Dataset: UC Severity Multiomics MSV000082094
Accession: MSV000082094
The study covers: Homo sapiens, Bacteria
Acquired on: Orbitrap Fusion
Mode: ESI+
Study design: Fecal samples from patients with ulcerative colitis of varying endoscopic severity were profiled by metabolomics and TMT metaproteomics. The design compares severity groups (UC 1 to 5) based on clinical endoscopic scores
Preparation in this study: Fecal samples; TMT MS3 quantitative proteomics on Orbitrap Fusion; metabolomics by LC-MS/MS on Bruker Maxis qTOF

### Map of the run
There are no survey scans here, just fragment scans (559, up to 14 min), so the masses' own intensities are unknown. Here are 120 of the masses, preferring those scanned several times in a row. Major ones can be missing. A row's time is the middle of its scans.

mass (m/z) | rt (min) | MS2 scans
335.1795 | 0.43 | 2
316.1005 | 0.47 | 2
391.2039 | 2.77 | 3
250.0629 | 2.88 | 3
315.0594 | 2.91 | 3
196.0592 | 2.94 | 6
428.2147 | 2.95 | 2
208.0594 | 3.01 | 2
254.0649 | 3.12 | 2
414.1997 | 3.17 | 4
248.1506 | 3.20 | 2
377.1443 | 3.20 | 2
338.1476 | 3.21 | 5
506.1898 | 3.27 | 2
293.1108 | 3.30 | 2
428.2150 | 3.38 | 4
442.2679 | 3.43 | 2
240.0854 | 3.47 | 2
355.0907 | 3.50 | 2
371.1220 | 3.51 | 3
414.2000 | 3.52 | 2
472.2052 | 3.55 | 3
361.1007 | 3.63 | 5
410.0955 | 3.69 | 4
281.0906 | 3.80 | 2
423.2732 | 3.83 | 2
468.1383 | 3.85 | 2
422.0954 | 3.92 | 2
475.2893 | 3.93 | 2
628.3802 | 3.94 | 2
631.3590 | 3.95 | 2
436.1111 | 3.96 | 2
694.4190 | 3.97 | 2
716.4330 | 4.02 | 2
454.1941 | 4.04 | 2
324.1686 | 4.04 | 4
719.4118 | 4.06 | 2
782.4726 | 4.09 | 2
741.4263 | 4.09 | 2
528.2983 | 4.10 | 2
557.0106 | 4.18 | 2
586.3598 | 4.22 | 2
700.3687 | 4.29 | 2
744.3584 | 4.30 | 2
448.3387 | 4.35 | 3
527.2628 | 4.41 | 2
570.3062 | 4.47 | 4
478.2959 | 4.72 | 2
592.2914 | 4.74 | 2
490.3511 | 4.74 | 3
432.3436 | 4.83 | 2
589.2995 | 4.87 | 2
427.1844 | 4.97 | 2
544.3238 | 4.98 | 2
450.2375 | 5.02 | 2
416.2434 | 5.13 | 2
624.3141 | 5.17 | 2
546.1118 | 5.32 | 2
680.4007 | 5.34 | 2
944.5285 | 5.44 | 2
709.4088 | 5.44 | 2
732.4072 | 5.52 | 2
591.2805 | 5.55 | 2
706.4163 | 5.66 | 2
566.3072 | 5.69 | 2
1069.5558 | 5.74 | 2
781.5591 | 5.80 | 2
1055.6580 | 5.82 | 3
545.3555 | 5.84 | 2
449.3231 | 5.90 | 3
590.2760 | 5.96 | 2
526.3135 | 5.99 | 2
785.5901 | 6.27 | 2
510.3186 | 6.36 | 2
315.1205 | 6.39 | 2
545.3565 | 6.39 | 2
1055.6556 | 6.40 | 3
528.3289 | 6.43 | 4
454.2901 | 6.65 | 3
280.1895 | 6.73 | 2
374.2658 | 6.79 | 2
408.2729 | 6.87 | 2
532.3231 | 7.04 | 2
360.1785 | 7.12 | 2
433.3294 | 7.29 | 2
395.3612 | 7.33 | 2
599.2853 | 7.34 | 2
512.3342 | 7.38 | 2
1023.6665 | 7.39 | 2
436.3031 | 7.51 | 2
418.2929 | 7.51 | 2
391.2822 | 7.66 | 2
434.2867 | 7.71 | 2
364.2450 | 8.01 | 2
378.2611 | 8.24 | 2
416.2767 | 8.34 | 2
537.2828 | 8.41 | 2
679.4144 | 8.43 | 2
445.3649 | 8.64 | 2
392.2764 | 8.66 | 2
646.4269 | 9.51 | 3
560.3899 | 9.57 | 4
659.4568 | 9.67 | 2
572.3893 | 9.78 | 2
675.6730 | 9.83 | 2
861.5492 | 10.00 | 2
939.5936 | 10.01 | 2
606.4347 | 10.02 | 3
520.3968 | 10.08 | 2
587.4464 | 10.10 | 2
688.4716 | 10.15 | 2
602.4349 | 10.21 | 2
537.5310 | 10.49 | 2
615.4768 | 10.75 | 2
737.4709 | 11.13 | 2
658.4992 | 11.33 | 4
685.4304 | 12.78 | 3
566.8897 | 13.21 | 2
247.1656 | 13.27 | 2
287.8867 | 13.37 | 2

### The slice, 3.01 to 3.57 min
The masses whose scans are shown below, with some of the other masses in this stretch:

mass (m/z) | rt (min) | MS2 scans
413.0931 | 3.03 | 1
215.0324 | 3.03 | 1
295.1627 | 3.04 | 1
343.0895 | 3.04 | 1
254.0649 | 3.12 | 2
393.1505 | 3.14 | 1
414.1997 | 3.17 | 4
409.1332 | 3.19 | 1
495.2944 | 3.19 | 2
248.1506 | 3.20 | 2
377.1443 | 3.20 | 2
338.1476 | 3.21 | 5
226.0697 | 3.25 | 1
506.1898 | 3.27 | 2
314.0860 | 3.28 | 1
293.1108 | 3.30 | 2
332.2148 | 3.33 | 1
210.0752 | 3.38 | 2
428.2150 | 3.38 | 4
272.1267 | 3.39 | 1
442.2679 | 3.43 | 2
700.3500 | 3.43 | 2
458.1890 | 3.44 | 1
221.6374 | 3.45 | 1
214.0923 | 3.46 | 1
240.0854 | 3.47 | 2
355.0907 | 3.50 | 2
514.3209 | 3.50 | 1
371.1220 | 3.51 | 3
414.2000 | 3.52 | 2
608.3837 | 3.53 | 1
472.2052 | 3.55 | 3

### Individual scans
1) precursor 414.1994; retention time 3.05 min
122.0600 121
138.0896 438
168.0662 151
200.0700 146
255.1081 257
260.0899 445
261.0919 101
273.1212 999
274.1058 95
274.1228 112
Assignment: Low-mass fragments fit 168.0662 C8H10NO3+, 122.0600 C7H8NO+.

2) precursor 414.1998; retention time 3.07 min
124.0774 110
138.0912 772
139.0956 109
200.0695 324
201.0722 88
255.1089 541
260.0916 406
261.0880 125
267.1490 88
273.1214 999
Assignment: Best ion formula, uncertain: C22H28N3O5+.
Ranked candidates for C22H27N3O5 [M+H]+: COc1cc2c(=O)c(C(=O)O)cn(C3CC3)c2c(OC)c1N1CC2CCCNC2C1 0.22; O=C(COC(=O)c1ccc2c(=O)n3c(nc2c1)CCCCCC3)NCC1CCCO1 0.04; none of these 0.74
Annotated peaks: 273.1214: C15H17N2O3+; 267.1490: C17H19N2O+; 261.0880: C13H13N2O4+; 260.0916: C14H14NO4+; 255.1089: C12H17NO5+•; 200.0695: C12H10NO2+; 138.0912: C8H12NO+

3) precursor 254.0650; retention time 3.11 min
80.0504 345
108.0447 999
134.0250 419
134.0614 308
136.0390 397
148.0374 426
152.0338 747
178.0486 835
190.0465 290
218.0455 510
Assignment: [M+H]+ of C11H11NO6; best candidate, uncertain: 5-(3-carboxypropanoylamino)-2-hydroxybenzoic acid, O=C(O)CCC(=O)Nc1ccc(O)c(C(=O)O)c1.
Ranked candidates for C11H11NO6 [M+H]+: 5-(3-carboxypropanoylamino)-2-hydroxybenzoic acid, O=C(O)CCC(=O)Nc1ccc(O)c(C(=O)O)c1 0.62; none of these 0.38
Annotated peaks: 218.0455: C11H8NO4+; 178.0486: C9H8NO3+; 152.0338: C7H6NO3+; 136.0390: C7H6NO2+; 108.0447: C6H6NO+

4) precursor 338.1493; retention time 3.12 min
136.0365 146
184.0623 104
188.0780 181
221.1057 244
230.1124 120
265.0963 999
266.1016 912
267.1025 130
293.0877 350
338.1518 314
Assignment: [M+H]+ of C19H19N3O3; probably Zolpidem carboxylic acid, Cc1ccc2nc(-c3ccc(C(=O)O)cc3)c(CC(=O)N(C)C)n2c1 or a near isomer.

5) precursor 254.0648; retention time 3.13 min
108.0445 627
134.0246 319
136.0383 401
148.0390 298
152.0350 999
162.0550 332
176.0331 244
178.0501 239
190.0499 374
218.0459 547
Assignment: [M+H]+ of C11H11NO6; best candidate, uncertain: 5-(3-carboxypropanoylamino)-2-hydroxybenzoic acid, O=C(O)CCC(=O)Nc1ccc(O)c(C(=O)O)c1.
Ranked candidates for C11H11NO6 [M+H]+: 5-(3-carboxypropanoylamino)-2-hydroxybenzoic acid, O=C(O)CCC(=O)Nc1ccc(O)c(C(=O)O)c1 0.64; none of these 0.36
Annotated peaks: 190.0499: C10H8NO3+; 178.0501: C9H8NO3+; 176.0331: C9H6NO3+; 162.0550: C9H8NO2+; 152.0350: C7H6NO3+; 148.0390: C8H6NO2+; 136.0383: C7H6NO2+; 108.0445: C6H6NO+

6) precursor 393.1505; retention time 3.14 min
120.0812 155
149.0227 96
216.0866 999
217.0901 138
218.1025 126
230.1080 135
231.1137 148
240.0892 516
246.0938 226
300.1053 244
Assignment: C16H21N6O6+; most likely C16H20N6O6 as [M+H]+. No structure assigned.
Ranked candidates for C16H20N6O6 [M+H]+: COC(=O)NC(C(=O)OC)C(O)Cc1c(C)nc2n(C)c3nc[nH]c3c(=O)n12 0.43; none of these 0.57
Annotated peaks: 300.1053: C11H16N4O6+•; 240.0892: C14H12N2O2+•; 231.1137: C13H15N2O2+; 149.0227: C8H5O3+; 120.0812: C8H10N+

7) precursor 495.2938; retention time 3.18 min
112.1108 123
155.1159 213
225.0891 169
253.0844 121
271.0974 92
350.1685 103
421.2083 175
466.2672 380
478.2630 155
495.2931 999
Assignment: C28H39N4O4+; most likely C28H38N4O4 as [M+H]+. No structure assigned.
Ranked candidates for C28H38N4O4 [M+H]+: O=C1CC2NCCCNCCCCN(CCCN1)C(=O)CCc1ccc(O)c(c1)Oc1ccc2cc1 (in silico) 0.08; O=C1CC2NCCCNCCCCN(CCCN1)C(=O)C(Cc1ccc(O)cc1)c1cc2ccc1O (in silico) 0.03; none of these 0.89
Annotated peaks: 495.2931: precursor; 466.2672: C27H36N3O4+; 225.0891: C13H11N3O+•

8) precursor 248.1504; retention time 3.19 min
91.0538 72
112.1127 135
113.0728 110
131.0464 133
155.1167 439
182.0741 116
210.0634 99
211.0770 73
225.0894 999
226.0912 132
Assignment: Low-mass fragments fit 112.1127 C7H14N+.

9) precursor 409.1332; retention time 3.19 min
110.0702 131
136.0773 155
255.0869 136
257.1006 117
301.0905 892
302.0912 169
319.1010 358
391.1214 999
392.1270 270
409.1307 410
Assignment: Level 4: C16H15F3N8O2 | [M+H]+.
Annotated peaks: 409.1307: precursor; 391.1214: C16H14F3N8O+; 257.1006: C11H12F3N4+; 255.0869: C13H11N4O2+; 136.0773: C5H11FNO2+; 110.0702: C5H8N3+

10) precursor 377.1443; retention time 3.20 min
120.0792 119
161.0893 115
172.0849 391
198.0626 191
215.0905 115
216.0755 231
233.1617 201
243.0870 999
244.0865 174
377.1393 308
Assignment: [M+H]+ of C17H20N4O6; best candidate, uncertain: Riboflavin, Cc1cc2nc3c(=O)[nH]c(=O)nc-3n(CC(O)C(O)C(O)CO)c2cc1C.
Ranked candidates for C17H20N4O6 [M+H]+: Riboflavin, Cc1cc2nc3c(=O)[nH]c(=O)nc-3n(CC(O)C(O)C(O)CO)c2cc1C 0.66; Cc1cc2nc(-c3nnco3)c(=O)n(CC(O)C(O)C(O)CO)c2cc1C 0.07; Cc1cc2nc3[nH]c(=O)n(CC(O)C(O)C(O)CO)c(=O)c3nc2cc1C 0.06; Cc1cccc2c1nc1c(=O)n(C)c(=O)nc-1n2CC(O)C(O)C(O)CO 0.04; none of these 0.17
Annotated peaks: 244.0865: C16H10N3+; 216.0755: C11H10N3O2+; 215.0905: C10H15O5+; 198.0626: C8H10N2O4+•

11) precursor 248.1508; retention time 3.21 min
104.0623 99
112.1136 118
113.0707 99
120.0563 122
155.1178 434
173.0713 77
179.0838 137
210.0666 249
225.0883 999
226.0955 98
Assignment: Low-mass fragments fit 155.1178 C8H15N2O+, 113.0707 C5H9N2O+.

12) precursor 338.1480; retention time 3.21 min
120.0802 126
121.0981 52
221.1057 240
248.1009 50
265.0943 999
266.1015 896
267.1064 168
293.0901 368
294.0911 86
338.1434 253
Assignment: Best ion formula, uncertain: C19H20N3O3+. A better scan would help confirm this. Much of the strong signal is not assigned to this ion.

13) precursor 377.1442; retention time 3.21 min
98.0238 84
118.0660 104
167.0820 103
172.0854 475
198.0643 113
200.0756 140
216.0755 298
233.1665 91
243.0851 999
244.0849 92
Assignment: [M+H]+ of C17H20N4O6; best candidate, uncertain: Riboflavin, Cc1cc2nc3c(=O)[nH]c(=O)nc-3n(CC(O)C(O)C(O)CO)c2cc1C.
Ranked candidates for C17H20N4O6 [M+H]+: Riboflavin, Cc1cc2nc3c(=O)[nH]c(=O)nc-3n(CC(O)C(O)C(O)CO)c2cc1C 0.56; Cc1ccc2c(nc3c(=O)[nH]c(=O)nc-3n2CC(O)C(O)C(O)CO)c1C 0.07; none of these 0.37
Annotated peaks: 243.0851: C11H15O6+; 216.0755: C11H10N3O2+; 198.0643: C8H10N2O4+•; 167.0820: C8H11N2O2+; 98.0238: C4H4NO2+

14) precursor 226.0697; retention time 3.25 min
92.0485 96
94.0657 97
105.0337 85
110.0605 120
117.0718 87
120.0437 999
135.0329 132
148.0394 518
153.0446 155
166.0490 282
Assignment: C10H12NO5+; most likely C10H11NO5 as [M+H]+. No structure assigned.
Ranked candidates for C10H11NO5 [M+H]+: O=C(O)CCNc1cc(C(=O)O)ccc1O (in silico) 0.17; none of these 0.83
Annotated peaks: 166.0490: C8H8NO3+; 148.0394: C8H6NO2+; 120.0437: C7H6NO+; 110.0605: C6H8NO+; 105.0337: C7H5O+; 94.0657: C6H8N+; 92.0485: C6H6N+

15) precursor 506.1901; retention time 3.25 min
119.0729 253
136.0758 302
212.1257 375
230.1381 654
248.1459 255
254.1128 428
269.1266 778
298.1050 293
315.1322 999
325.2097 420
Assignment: C27H28N3O7+; most likely C27H27N3O7 as [M+H]+. No structure assigned. A better scan would help confirm this.
Ranked candidates for C27H27N3O7 [M+H]+: NC1Cc2ccc(O)c(c2)Oc2ccc(cc2)CC(C(=O)O)NC(=O)C(Cc2ccc(O)cc2)NC1=O (in silico) 0.12; none of these 0.88
Annotated peaks: 315.1322: C17H19N2O4+; 298.1050: C14H18O7+•; 269.1266: C16H17N2O2+; 254.1128: C11H16N3O4+; 230.1381: C11H20NO4+; 136.0758: C8H10NO+; 119.0729: C8H9N+•

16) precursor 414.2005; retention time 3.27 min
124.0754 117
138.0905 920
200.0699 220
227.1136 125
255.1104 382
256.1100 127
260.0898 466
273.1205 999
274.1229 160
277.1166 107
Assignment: Best ion formula, uncertain: C22H28N3O5+. A better scan would help confirm this.
Annotated peaks: 277.1166: C14H17N2O4+; 260.0898: C14H14NO4+; 256.1100: C16H16O3+•; 255.1104: C12H17NO5+•; 227.1136: C11H17NO4+•; 200.0699: C12H10NO2+; 138.0905: C8H12NO+; 124.0754: C7H10NO+

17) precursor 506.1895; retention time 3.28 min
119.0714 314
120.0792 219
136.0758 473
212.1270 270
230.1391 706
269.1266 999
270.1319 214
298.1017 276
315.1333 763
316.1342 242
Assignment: C27H28N3O7+; most likely C27H27N3O7 as [M+H]+. No structure assigned. A better scan would help confirm this.
Ranked candidates for C27H27N3O7 [M+H]+: NC1Cc2ccc(O)c(c2)Oc2ccc(cc2)CC(C(=O)O)NC(=O)C(Cc2ccc(O)cc2)NC1=O (in silico) 0.12; none of these 0.88
Annotated peaks: 315.1333: C17H19N2O4+; 298.1017: C12H16N3O6+; 269.1266: C16H17N2O2+; 230.1391: C11H20NO4+; 212.1270: C11H18NO3+; 136.0758: C8H10NO+

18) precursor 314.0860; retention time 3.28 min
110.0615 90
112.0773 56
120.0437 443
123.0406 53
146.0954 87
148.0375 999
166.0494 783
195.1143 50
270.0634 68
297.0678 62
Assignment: Best ion formula, uncertain: C13H16NO8+. A better scan would help confirm this.
Annotated peaks: 166.0494: C8H8NO3+; 146.0954: C10H12N+; 120.0437: C7H6NO+

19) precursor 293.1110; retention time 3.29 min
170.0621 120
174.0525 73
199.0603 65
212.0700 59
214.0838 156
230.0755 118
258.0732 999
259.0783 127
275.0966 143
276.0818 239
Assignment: Best ion formula, uncertain: C14H17N2O5+.

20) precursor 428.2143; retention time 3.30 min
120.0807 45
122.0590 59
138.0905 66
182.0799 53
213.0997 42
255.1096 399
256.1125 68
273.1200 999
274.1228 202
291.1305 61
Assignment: Best ion formula, uncertain: C23H30N3O5+. A better scan would help confirm this. Much of the strong signal is not assigned to this ion.

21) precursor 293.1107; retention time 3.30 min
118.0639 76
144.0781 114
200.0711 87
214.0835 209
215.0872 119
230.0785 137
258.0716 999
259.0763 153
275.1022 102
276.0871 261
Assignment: Best ion formula, uncertain: C14H17N2O5+. A better scan would help confirm this.

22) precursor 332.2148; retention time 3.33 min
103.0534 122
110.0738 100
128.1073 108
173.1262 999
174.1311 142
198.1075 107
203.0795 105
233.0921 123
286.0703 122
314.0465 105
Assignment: Low-mass fragments fit 128.1073 C7H14NO+, 103.0534 C8H7+.

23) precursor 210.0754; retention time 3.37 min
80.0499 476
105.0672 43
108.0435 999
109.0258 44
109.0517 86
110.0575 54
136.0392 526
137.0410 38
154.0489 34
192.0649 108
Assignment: [M+H]+ of C10H11NO4; best candidate, uncertain: 2-hydroxy-5-(propanoylamino)benzoic acid, CCC(=O)Nc1ccc(O)c(C(=O)O)c1.
Ranked candidates for C10H11NO4 [M+H]+: 2-hydroxy-5-(propanoylamino)benzoic acid, CCC(=O)Nc1ccc(O)c(C(=O)O)c1 0.61; none of these 0.39
Annotated peaks: 192.0649: C10H10NO3+; 136.0392: C7H6NO2+; 108.0435: C6H6NO+; 80.0499: C5H6N+

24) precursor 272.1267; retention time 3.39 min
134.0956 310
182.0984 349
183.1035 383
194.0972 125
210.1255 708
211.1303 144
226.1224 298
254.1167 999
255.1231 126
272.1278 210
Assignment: C16H18NO3+; most likely C16H17NO3 as [M+H]+. No structure assigned.
Annotated peaks: 272.1278: precursor; 254.1167: C16H16NO2+; 226.1224: C15H16NO+; 194.0972: C14H12N+; 183.1035: C13H13N+•; 134.0956: C9H12N+

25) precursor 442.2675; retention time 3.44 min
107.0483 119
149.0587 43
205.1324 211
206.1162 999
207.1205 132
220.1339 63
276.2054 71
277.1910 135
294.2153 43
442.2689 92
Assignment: C25H36N3O4+; most likely C25H35N3O4 as [M+H]+. No structure assigned.
Ranked candidates for C25H35N3O4 [M+H]+: NCCCCN(CCCNC(=O)CCc1ccc(O)cc1)C(=O)CCc1ccc(O)cc1 (in silico) 0.11; O=C(CCc1ccc(O)cc1)NCCCCNCCCNC(=O)CCc1ccc(O)cc1 (in silico) 0.05; none of these 0.84
Annotated peaks: 442.2689: precursor; 277.1910: C16H25N2O2+; 276.2054: C16H26N3O+; 220.1339: C13H18NO2+; 206.1162: C12H16NO2+; 205.1324: C12H17N2O+; 149.0587: C9H9O2+; 107.0483: C7H7O+

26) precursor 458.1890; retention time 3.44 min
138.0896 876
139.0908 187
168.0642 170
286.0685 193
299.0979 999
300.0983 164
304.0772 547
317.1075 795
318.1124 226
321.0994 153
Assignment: Best ion formula, uncertain: C23H28N3O7+. A better scan would help confirm this.

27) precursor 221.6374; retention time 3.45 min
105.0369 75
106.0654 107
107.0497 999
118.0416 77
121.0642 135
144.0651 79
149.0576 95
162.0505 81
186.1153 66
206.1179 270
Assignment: Unassigned.

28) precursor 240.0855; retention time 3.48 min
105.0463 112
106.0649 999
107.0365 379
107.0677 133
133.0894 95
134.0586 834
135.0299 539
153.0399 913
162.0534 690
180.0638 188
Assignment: Low-mass fragments fit 106.0649 C7H8N+.

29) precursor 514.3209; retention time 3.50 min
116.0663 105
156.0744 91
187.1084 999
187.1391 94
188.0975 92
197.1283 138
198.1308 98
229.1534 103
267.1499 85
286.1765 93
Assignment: C24H44N5O7+; most likely C24H43N5O7 as [M+H]+. No structure assigned. A better scan would help confirm this.
Annotated peaks: 286.1765: C13H24N3O4+; 267.1499: C17H19N2O+; 229.1534: C11H21N2O3+; 197.1283: C10H17N2O2+; 187.1084: C8H15N2O3+

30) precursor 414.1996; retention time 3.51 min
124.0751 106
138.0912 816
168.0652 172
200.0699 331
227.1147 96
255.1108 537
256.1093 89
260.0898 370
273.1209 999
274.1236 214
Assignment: Best ion formula, uncertain: C22H28N3O5+. A better scan would help confirm this.
Annotated peaks: 260.0898: C14H14NO4+; 255.1108: C12H17NO5+•; 200.0699: C12H10NO2+; 168.0652: C8H10NO3+; 138.0912: C8H12NO+; 124.0751: C7H10NO+

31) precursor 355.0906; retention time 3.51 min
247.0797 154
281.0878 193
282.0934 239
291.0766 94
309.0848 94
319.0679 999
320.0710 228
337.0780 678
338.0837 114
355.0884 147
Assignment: Candidate ion formulas, none certain: C19H16FN2O2S+ 0.73. If right, neutral C19H15FN2O2S, [M+H]+. Assuming C19H16FN2O2S+: assigned ions: 337.0780 C19H14FN2OS+, 319.0679 C19H12FN2S+, 309.0848 C18H14FN2S+.

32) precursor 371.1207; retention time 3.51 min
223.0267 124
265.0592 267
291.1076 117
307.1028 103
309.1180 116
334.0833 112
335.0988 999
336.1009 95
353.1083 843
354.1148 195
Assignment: Best ion formula, uncertain: C19H19N2O6+. A better scan would help confirm this.

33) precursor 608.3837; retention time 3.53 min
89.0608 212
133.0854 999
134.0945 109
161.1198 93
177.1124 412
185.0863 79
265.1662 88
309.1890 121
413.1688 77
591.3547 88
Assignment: [M+NH4]+ of C26H54O14, probably HO-PEG13-OH, OCCOCCOCCOCCOCCOCCOCCOCCOCCOCCOCCOCCOCCO.
Ranked candidates for C26H54O14 [M+NH4]+: HO-PEG13-OH, OCCOCCOCCOCCOCCOCCOCCOCCOCCOCCOCCOCCOCCO 0.85; none of these 0.15
Annotated peaks: 591.3547: C26H55O14+; 309.1890: C14H29O7+ from *CCOCCOCCOCCOCCOCCOCCO; 177.1124: C8H17O4+ from *CCOCCOCCOCCO; 133.0854: C6H13O3+ from *CCOCCOCCO

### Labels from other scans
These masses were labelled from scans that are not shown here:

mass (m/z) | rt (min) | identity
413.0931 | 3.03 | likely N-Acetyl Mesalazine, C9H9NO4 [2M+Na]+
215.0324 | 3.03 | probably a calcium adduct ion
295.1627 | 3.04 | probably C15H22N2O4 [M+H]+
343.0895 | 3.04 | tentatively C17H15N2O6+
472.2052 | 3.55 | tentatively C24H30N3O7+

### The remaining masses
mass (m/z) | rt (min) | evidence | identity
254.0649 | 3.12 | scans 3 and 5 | tentatively 5-(3-carboxypropanoylamino)-2-hydroxybenzoic acid, C11H11NO6 [M+H]+
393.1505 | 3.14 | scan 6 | probably C16H20N6O6 [M+H]+
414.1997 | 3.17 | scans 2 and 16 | tentatively C22H28N3O5+
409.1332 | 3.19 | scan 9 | probably C16H15F3N8O2 [M+H]+
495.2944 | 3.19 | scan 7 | probably C28H38N4O4 [M+H]+
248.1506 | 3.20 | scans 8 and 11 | unknown
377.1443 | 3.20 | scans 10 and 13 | tentatively Riboflavin, C17H20N4O6 [M+H]+
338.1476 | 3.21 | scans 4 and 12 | likely Zolpidem carboxylic acid or an isomer, C19H19N3O3 [M+H]+
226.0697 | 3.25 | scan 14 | probably C10H11NO5 [M+H]+
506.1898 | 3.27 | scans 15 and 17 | probably C27H27N3O7 [M+H]+
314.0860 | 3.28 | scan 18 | tentatively C13H16NO8+
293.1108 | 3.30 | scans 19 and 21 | tentatively C14H17N2O5+
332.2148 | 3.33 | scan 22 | unknown
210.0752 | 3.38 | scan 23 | tentatively 2-hydroxy-5-(propanoylamino)benzoic acid, C10H11NO4 [M+H]+
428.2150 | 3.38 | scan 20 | tentatively C23H30N3O5+ (the spectrum may be mixed)
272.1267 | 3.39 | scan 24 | probably C16H17NO3 [M+H]+
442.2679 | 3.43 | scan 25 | probably C25H35N3O4 [M+H]+
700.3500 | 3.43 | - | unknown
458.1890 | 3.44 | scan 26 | tentatively C23H28N3O7+
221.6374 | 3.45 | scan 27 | unknown
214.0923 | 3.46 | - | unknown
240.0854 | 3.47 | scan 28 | unknown
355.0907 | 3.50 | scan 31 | unknown
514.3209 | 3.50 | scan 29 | probably C24H43N5O7 [M+H]+
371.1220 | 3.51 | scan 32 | tentatively C19H19N2O6+
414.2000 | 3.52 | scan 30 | tentatively C22H28N3O5+
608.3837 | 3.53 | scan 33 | likely HO-PEG13-OH, C26H54O14 [M+NH4]+, usually a lab contaminant